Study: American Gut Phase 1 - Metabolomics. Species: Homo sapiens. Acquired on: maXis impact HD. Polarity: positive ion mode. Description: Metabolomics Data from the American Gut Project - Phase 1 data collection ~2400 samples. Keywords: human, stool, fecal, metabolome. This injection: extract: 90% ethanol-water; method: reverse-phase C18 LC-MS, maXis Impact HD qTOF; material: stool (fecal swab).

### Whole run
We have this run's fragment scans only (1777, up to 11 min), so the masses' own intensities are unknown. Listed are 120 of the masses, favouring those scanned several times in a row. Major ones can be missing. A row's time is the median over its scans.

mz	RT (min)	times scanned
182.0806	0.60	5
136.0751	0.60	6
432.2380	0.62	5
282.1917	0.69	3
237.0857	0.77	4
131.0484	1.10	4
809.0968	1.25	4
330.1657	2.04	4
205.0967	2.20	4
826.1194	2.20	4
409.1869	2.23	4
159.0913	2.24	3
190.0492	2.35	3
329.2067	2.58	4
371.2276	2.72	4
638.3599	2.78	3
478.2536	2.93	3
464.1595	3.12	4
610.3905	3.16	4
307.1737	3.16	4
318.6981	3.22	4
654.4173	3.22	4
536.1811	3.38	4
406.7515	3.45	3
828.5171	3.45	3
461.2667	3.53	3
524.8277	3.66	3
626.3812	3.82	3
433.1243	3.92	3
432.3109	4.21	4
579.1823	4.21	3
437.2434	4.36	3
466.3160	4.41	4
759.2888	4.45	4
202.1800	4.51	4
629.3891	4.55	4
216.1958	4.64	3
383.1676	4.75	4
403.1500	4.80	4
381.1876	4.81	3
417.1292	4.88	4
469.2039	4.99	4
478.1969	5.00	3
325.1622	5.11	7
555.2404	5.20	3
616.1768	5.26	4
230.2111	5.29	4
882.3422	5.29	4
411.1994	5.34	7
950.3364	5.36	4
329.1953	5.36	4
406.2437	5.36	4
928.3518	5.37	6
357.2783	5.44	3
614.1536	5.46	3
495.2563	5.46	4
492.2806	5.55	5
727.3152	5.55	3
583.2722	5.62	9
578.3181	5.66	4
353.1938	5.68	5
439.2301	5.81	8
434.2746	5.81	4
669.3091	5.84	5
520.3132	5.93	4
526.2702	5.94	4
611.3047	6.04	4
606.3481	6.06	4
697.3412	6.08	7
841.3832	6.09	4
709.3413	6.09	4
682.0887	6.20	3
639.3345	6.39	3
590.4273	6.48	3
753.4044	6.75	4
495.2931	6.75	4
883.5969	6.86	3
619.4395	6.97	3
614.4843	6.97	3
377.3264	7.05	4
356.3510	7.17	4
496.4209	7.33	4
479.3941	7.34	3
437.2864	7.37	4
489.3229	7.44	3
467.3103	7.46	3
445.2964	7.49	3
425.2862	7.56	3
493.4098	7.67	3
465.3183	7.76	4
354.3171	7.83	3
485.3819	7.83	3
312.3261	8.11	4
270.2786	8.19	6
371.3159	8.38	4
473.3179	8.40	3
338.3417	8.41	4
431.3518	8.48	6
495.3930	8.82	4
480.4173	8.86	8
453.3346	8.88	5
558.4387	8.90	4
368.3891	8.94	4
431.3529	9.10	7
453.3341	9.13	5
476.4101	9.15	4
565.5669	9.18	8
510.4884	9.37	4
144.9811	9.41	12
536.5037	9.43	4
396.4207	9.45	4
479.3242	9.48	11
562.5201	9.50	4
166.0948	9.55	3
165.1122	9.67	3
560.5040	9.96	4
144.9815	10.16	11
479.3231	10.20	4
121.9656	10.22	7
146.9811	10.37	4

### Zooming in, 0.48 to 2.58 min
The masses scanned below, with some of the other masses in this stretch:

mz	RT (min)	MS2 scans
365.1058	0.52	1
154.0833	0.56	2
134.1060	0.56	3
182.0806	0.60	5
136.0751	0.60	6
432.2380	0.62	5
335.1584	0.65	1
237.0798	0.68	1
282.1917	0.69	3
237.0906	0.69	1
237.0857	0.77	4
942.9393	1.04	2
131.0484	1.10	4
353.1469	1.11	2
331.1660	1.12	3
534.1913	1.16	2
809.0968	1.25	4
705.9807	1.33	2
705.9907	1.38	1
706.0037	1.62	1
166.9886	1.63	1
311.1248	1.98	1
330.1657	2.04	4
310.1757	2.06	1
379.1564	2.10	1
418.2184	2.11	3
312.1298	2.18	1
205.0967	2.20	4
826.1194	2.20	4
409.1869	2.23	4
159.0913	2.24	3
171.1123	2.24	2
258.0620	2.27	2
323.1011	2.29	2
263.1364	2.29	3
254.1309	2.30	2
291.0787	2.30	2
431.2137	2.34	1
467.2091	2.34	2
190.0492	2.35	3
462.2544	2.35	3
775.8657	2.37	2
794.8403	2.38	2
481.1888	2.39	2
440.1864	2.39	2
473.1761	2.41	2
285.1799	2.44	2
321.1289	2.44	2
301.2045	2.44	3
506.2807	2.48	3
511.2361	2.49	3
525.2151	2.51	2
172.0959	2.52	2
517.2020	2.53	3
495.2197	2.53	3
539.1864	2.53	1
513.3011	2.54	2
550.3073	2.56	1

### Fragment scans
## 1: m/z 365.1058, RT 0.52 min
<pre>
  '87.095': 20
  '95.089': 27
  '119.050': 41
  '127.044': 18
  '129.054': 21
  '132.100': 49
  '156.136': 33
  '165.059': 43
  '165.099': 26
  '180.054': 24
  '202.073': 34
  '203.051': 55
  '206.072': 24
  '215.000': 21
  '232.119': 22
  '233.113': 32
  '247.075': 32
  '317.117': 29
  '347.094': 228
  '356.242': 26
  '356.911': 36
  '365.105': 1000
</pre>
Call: Composition C12H22NaO11+; not identified further. A better scan would help confirm this.

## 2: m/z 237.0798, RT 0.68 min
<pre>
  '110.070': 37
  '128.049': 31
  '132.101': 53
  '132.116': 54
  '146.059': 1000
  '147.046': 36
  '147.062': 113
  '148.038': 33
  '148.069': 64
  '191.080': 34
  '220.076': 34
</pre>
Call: Tentative formulas, best first: C12H14ClN2O+, score 0.17; C10H13N4OS+, score 0.10.

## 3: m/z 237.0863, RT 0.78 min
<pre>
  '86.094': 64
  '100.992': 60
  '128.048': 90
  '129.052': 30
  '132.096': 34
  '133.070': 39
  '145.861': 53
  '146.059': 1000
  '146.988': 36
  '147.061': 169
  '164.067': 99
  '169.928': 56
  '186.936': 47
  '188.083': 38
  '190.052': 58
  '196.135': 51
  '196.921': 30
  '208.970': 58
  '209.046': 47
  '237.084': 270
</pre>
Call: Composition C11H13N2O4+; not identified further. A better scan would help confirm this.
Fragment ions: 237.084 C11H13N2O4+ precursor | 146.059 C9H8NO+ loss of C2H5NO3 | 128.048 C9H6N+

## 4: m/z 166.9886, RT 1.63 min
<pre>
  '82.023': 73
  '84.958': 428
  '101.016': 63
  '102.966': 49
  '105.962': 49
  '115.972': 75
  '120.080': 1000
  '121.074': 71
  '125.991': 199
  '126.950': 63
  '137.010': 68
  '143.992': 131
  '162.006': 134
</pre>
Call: Reads as inorganic or metal-containing ion.

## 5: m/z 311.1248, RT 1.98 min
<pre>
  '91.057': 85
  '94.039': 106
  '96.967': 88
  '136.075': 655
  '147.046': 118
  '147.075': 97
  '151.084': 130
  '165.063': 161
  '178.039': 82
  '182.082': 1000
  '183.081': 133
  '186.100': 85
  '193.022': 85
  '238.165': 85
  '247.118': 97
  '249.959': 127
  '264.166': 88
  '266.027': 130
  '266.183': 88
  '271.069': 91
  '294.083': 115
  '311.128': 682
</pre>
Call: Precursor loses C5H7NO3 to 182.082. By mass alone: 147.075 C5H11N2O3+, 94.039 C4H4N3+.

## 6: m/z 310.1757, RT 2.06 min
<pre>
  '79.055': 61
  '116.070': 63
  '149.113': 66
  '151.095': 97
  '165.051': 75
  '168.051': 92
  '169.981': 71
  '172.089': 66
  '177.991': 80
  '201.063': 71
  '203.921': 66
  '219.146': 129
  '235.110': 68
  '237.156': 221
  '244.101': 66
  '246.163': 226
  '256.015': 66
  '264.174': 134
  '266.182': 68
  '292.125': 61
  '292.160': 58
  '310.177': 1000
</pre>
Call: By mass alone: 116.070 C5H10NO2+, 79.055 C6H7+.

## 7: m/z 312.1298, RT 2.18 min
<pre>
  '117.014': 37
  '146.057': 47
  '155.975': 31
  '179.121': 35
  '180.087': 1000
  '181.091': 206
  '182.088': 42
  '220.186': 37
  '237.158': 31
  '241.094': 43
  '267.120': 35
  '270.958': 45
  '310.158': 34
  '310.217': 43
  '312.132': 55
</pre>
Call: Likely formula C12H17N5O5 ([M+H]+, ion C12H18N5O5+). Likely class: Purine nucleosides.
Fragment ions: 312.132 C12H18N5O5+ precursor | 180.087 C7H10N5O+

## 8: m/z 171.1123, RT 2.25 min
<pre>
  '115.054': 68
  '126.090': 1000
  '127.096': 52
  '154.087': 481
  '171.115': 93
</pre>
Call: Tentative composition C8H15N2O2+. This ion alone may not settle the call.
Fragment ions: 126.090 C7H12NO+ loss of CH3NO

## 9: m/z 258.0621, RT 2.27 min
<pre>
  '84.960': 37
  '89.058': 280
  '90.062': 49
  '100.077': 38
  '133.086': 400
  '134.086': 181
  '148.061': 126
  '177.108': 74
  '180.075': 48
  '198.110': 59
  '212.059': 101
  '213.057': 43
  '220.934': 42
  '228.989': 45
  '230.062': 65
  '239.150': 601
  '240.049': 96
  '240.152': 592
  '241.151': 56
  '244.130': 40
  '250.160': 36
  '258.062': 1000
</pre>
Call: Precursor loses H2O to 240.049. By mass alone: 133.086 C6H13O3+, 89.058 C4H9O2+. Commonly read as 133.086 (polyethylene glycol unit), 89.058 (polyethylene glycol unit), though other structures fit.

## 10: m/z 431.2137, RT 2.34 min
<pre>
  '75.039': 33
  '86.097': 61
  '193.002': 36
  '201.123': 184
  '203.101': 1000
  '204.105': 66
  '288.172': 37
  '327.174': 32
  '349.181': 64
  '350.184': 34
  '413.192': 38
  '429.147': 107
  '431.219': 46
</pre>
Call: Likely formula C18H30N4O8 ([M+H]+, ion C18H31N4O8+). Likely class: Carboxylic acids and derivatives. A better scan would help confirm this.
Fragment ions: 203.101 C8H15N2O4+ | 201.123 C9H17N2O3+ | 86.097 C5H12N+

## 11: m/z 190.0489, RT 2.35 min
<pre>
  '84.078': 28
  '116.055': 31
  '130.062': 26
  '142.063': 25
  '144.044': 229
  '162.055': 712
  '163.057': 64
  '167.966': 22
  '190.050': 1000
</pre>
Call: Likely formula C10H7NO3 ([M+H]+, ion C10H8NO3+). A better scan would help confirm this.
Chance of each structure for C10H7NO3 [M+H]+: Kynurenic acid, O=C(O)c1cc(=O)c2ccccc2[nH]1: 28% | 8-hydroxy-2-quinolinecarboxylic acid, O=C(O)c1ccc2cccc(O)c2n1: 8% | none of these: 64%
Fragment ions: 190.050 C10H8NO3+ precursor | 162.055 C9H8NO2+ loss of CO | 144.044 C9H6NO+ loss of CH2O2

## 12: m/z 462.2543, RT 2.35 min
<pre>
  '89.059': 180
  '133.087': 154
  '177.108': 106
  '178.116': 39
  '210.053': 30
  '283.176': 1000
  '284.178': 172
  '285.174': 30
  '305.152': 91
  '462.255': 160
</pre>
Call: Tentative composition C18H40NO12+. This ion alone may not settle the call.
Fragment ions: 462.255 C18H40NO12+ precursor | 283.176 C15H25NO4+• | 89.059 C4H9O2+

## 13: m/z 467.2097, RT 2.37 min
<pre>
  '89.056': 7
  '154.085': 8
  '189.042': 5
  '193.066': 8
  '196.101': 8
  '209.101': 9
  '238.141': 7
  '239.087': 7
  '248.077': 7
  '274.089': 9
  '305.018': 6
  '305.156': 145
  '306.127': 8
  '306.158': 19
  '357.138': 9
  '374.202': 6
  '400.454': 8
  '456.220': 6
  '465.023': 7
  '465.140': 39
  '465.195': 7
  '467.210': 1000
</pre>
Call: Tentative composition C18H36NaO12+. A better scan would help confirm this.
Chance of each structure for C18H36O12 [M+Na]+: OCCOCCOCCOCCOCCOCCOC1OC(CO)C(O)C(O)C1O (in silico): 10% | none of these: 90%
Fragment ions: 467.210 C18H36NaO12+ precursor | 357.138 C13H25O11+ | 305.156 C12H26NaO7+ | 209.101 C8H17O6+

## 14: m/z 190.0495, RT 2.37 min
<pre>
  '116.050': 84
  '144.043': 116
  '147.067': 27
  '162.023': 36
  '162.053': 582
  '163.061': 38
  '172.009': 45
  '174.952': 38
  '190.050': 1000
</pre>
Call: Likely formula C10H7NO3 ([M+H]+, ion C10H8NO3+). A better scan would help confirm this.
Chance of each structure for C10H7NO3 [M+H]+: Kynurenic acid, O=C(O)c1cc(=O)c2ccccc2[nH]1: 12% | none of these: 88%
Fragment ions: 190.050 C10H8NO3+ precursor | 162.053 C9H8NO2+ loss of CO | 144.043 C9H6NO+ loss of CH2O2

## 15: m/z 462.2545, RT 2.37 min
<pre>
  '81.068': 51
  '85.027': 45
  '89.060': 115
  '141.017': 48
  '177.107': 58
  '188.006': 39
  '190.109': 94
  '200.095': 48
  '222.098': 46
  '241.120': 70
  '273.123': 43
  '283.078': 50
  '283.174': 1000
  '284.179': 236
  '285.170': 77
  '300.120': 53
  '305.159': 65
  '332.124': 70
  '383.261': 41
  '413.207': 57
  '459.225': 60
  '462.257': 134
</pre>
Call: Likely formula C18H36O12 ([M+NH4]+, ion C18H40NO12+). Likely class: Organooxygen compounds. A better scan would help confirm this.
Chance of each structure for C18H36O12 [M+NH4]+: OCCOCCOCCOCCOCCOCCOC1OC(CO)C(O)C(O)C1O (in silico): 18% | none of these: 82%
Fragment ions: 462.257 C18H40NO12+ precursor | 285.170 C15H25O5+ | 283.174 C12H27O7+ | 241.120 C16H17O2+ | 141.017 C6H5O4+ | 89.060 C4H9O2+ | 85.027 C4H5O2+

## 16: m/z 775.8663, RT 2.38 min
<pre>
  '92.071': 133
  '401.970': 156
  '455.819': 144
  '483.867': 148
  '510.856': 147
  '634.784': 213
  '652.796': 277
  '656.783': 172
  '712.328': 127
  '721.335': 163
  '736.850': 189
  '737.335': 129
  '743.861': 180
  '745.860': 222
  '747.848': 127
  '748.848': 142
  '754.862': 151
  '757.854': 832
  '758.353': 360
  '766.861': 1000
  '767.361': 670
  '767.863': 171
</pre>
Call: Precursor loses H2O to 757.854. By mass alone: 92.071 C3H10NO2+.

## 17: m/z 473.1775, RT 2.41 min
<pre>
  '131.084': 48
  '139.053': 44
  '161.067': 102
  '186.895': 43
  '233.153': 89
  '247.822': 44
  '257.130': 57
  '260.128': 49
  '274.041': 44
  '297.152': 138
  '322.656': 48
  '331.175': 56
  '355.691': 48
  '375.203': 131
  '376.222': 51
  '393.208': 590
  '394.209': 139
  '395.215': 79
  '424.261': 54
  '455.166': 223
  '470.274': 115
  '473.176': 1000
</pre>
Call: Precursor loses H2O to 455.166, HPO3 to 393.208. By mass alone: 131.084 C10H11+.

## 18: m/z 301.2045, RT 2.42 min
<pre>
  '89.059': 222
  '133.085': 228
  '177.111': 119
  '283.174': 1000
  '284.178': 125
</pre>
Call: By mass alone: 89.059 C4H9O2+. Commonly read as 89.059 (polyethylene glycol unit), though other structures fit.

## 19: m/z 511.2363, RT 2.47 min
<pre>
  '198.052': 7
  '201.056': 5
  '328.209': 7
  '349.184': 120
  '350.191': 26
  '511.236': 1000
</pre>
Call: Likely formula C20H40O13 ([M+Na]+, ion C20H40NaO13+). Likely class: Organooxygen compounds. This ion alone may not settle the call.

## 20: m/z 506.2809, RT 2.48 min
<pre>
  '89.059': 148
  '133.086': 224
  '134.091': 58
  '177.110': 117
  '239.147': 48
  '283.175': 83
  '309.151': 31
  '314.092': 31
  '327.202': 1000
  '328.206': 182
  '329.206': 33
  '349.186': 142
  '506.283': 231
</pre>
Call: Appears at about the same time as scan 19, and the two masses fit one molecule, C20H40O13, as [M+Na]+ there and [M+NH4]+ here. Going by this scan only: By mass alone: 133.086 C6H13O3+, 89.059 C4H9O2+. Commonly read as 133.086 (polyethylene glycol unit), though other structures fit.

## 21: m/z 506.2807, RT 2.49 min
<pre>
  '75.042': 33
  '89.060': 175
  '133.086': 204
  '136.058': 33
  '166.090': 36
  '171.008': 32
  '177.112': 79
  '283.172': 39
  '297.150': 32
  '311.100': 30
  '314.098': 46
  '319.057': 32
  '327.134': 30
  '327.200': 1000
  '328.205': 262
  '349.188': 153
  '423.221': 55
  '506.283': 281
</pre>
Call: Appears at about the same time as scan 19, and the two masses fit one molecule, C20H40O13, as [M+Na]+ there and [M+NH4]+ here. From this scan alone: By mass alone: 133.086 C6H13O3+, 89.060 C4H9O2+. Commonly read as 133.086 (polyethylene glycol unit), 89.060 (polyethylene glycol unit), though other structures fit.

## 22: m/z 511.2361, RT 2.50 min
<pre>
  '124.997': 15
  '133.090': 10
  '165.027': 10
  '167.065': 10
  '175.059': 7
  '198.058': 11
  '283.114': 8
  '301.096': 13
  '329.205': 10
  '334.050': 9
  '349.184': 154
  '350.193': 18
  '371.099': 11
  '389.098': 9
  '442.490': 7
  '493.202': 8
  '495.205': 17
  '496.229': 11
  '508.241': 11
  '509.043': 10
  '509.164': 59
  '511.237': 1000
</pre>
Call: Likely formula C20H40O13 ([M+Na]+, ion C20H40NaO13+). Likely class: Organooxygen compounds. This ion alone may not settle the call.
Fragment ions: 511.237 C20H40NaO13+ precursor | 495.205 C19H36NaO13+ loss of CH4 | 349.184 C16H29O8+ | 175.059 C7H11O5+

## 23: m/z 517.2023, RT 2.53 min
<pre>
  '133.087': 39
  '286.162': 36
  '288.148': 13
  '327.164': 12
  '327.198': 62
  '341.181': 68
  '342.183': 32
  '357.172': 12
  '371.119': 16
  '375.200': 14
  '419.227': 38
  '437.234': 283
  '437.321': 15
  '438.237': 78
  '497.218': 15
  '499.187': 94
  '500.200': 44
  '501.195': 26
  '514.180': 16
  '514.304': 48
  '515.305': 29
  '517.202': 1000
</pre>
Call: Precursor loses H2O to 499.187, HPO3 to 437.234. Tentative formulas, best first: C19H35N4NaO9P+, score 0.11.

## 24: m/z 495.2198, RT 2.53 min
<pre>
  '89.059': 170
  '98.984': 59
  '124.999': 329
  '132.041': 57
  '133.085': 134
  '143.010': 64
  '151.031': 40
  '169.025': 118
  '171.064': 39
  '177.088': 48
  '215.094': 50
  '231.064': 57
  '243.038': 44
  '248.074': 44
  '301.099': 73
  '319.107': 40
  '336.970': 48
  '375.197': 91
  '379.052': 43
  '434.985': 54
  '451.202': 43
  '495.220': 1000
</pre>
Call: Tentative composition C18H40O13P+. Likely class: Organic phosphoric acids and derivatives.
Chance of each structure for C18H39O13P [M+H]+: tris[2-[2-(2-hydroxyethoxy)ethoxy]ethyl] phosphate, O=P(OCCOCCOCCO)(OCCOCCOCCO)OCCOCCOCCO: 37% | O=P(O)(O)OCCOCCOCCOCCOCCOCCOCCOCCOCCO (in silico): 4% | none of these: 59%
Fragment ions: 495.220 C18H40O13P+ precursor | 231.064 C13H11O4+ | 171.064 C8H11O4+ | 169.025 C4H10O5P+ | 143.010 C2H8O5P+ | 133.085 C6H13O3+ | 124.999 C2H6O4P+ | 98.984 H4O4P+ | 89.059 C4H9O2+

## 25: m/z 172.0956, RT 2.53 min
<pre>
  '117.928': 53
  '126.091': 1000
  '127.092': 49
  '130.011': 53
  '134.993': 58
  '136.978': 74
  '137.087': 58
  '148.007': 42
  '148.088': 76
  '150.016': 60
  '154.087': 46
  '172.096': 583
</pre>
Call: Likely formula C8H13NO3 ([M+H]+, ion C8H14NO3+). Likely class: Carboxylic acids and derivatives. A better scan would help confirm this.
Fragment ions: 172.096 C8H14NO3+ precursor | 126.091 C7H12NO+ loss of CH2O2

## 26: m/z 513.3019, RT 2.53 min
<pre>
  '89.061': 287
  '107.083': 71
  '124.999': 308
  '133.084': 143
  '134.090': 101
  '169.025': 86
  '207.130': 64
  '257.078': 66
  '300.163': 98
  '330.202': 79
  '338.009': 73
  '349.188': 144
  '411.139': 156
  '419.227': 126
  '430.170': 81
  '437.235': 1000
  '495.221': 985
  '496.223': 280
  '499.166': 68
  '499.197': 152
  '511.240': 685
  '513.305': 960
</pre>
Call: No confident match or formula.

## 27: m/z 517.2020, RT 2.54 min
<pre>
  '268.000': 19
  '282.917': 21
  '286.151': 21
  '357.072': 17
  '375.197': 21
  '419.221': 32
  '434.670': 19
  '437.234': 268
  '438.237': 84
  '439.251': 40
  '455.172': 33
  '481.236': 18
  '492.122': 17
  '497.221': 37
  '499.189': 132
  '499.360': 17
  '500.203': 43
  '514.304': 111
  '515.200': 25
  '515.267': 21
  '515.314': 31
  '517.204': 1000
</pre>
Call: Precursor loses H2O to 499.189, HPO3 to 437.234, H3PO4 to 419.221.

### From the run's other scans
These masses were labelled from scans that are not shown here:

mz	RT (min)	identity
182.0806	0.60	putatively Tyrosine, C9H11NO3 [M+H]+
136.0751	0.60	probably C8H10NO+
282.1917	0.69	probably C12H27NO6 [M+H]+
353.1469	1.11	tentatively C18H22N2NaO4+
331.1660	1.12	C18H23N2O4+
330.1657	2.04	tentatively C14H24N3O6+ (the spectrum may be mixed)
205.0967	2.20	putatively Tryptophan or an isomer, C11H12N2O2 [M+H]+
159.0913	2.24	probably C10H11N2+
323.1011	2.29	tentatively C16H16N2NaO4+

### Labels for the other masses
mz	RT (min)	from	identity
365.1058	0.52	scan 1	probably C12H22NaO11+
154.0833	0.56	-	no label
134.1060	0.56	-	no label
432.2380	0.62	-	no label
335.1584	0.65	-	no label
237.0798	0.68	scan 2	no label
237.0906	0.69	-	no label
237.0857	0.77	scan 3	probably C11H13N2O4+
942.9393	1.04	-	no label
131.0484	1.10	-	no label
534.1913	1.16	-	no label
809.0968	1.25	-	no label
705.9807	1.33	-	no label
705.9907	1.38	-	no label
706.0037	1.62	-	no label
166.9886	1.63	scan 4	probably an inorganic or metal-containing ion
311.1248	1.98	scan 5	no label
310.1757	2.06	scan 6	no label
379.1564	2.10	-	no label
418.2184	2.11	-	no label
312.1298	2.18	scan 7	probably C12H17N5O5 [M+H]+
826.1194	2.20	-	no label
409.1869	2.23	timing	probably [2M+H]+ of the molecule that gives 205.0967 (putatively Tryptophan or an isomer)
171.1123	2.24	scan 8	tentatively C8H15N2O2+
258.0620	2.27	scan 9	no label
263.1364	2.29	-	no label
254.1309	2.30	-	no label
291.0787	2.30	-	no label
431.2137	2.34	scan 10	probably C18H30N4O8 [M+H]+
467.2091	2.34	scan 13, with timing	probably [M+Na]+ of the molecule that gives 462.2544 (C18H36O12), in a PEG-type series, so probably a contaminant
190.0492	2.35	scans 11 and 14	probably C10H7NO3 [M+H]+
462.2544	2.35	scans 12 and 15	probably C18H36O12 [M+NH4]+, in a PEG-type series, so probably a contaminant
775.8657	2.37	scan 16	no label
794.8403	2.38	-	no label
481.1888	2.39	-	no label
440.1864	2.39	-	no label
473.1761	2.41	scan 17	no label
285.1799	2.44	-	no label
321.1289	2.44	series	probably an ethoxylated polymer, one of a series with steps of C2H4O
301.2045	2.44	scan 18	no label
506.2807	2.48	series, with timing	probably [M+NH4]+ of the molecule that gives 511.2361 (C20H40O13)
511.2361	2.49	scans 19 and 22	probably C20H40O13 [M+Na]+
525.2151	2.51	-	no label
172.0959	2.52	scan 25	probably C8H13NO3 [M+H]+
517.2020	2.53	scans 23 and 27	no label
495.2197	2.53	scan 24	tentatively C18H40O13P+
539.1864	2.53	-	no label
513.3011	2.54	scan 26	no label
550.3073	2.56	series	probably an ethoxylated polymer, one of a series with steps of C2H4O

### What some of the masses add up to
- At 2.20 min, 2 masses probably come from one molecule, putatively Tryptophan or an isomer (C11H12N2O2): 205.0967 [M+H]+ and 409.1869 [2M+H]+.
- At 2.35 min, 2 masses probably come from one molecule, C18H36O12, in a PEG-type series, so probably a contaminant: 462.2544 [M+NH4]+ and 467.2091 [M+Na]+.
- At 2.49 min, 2 masses probably come from one molecule, C20H40O13: 511.2361 [M+Na]+ and 506.2807 [M+NH4]+.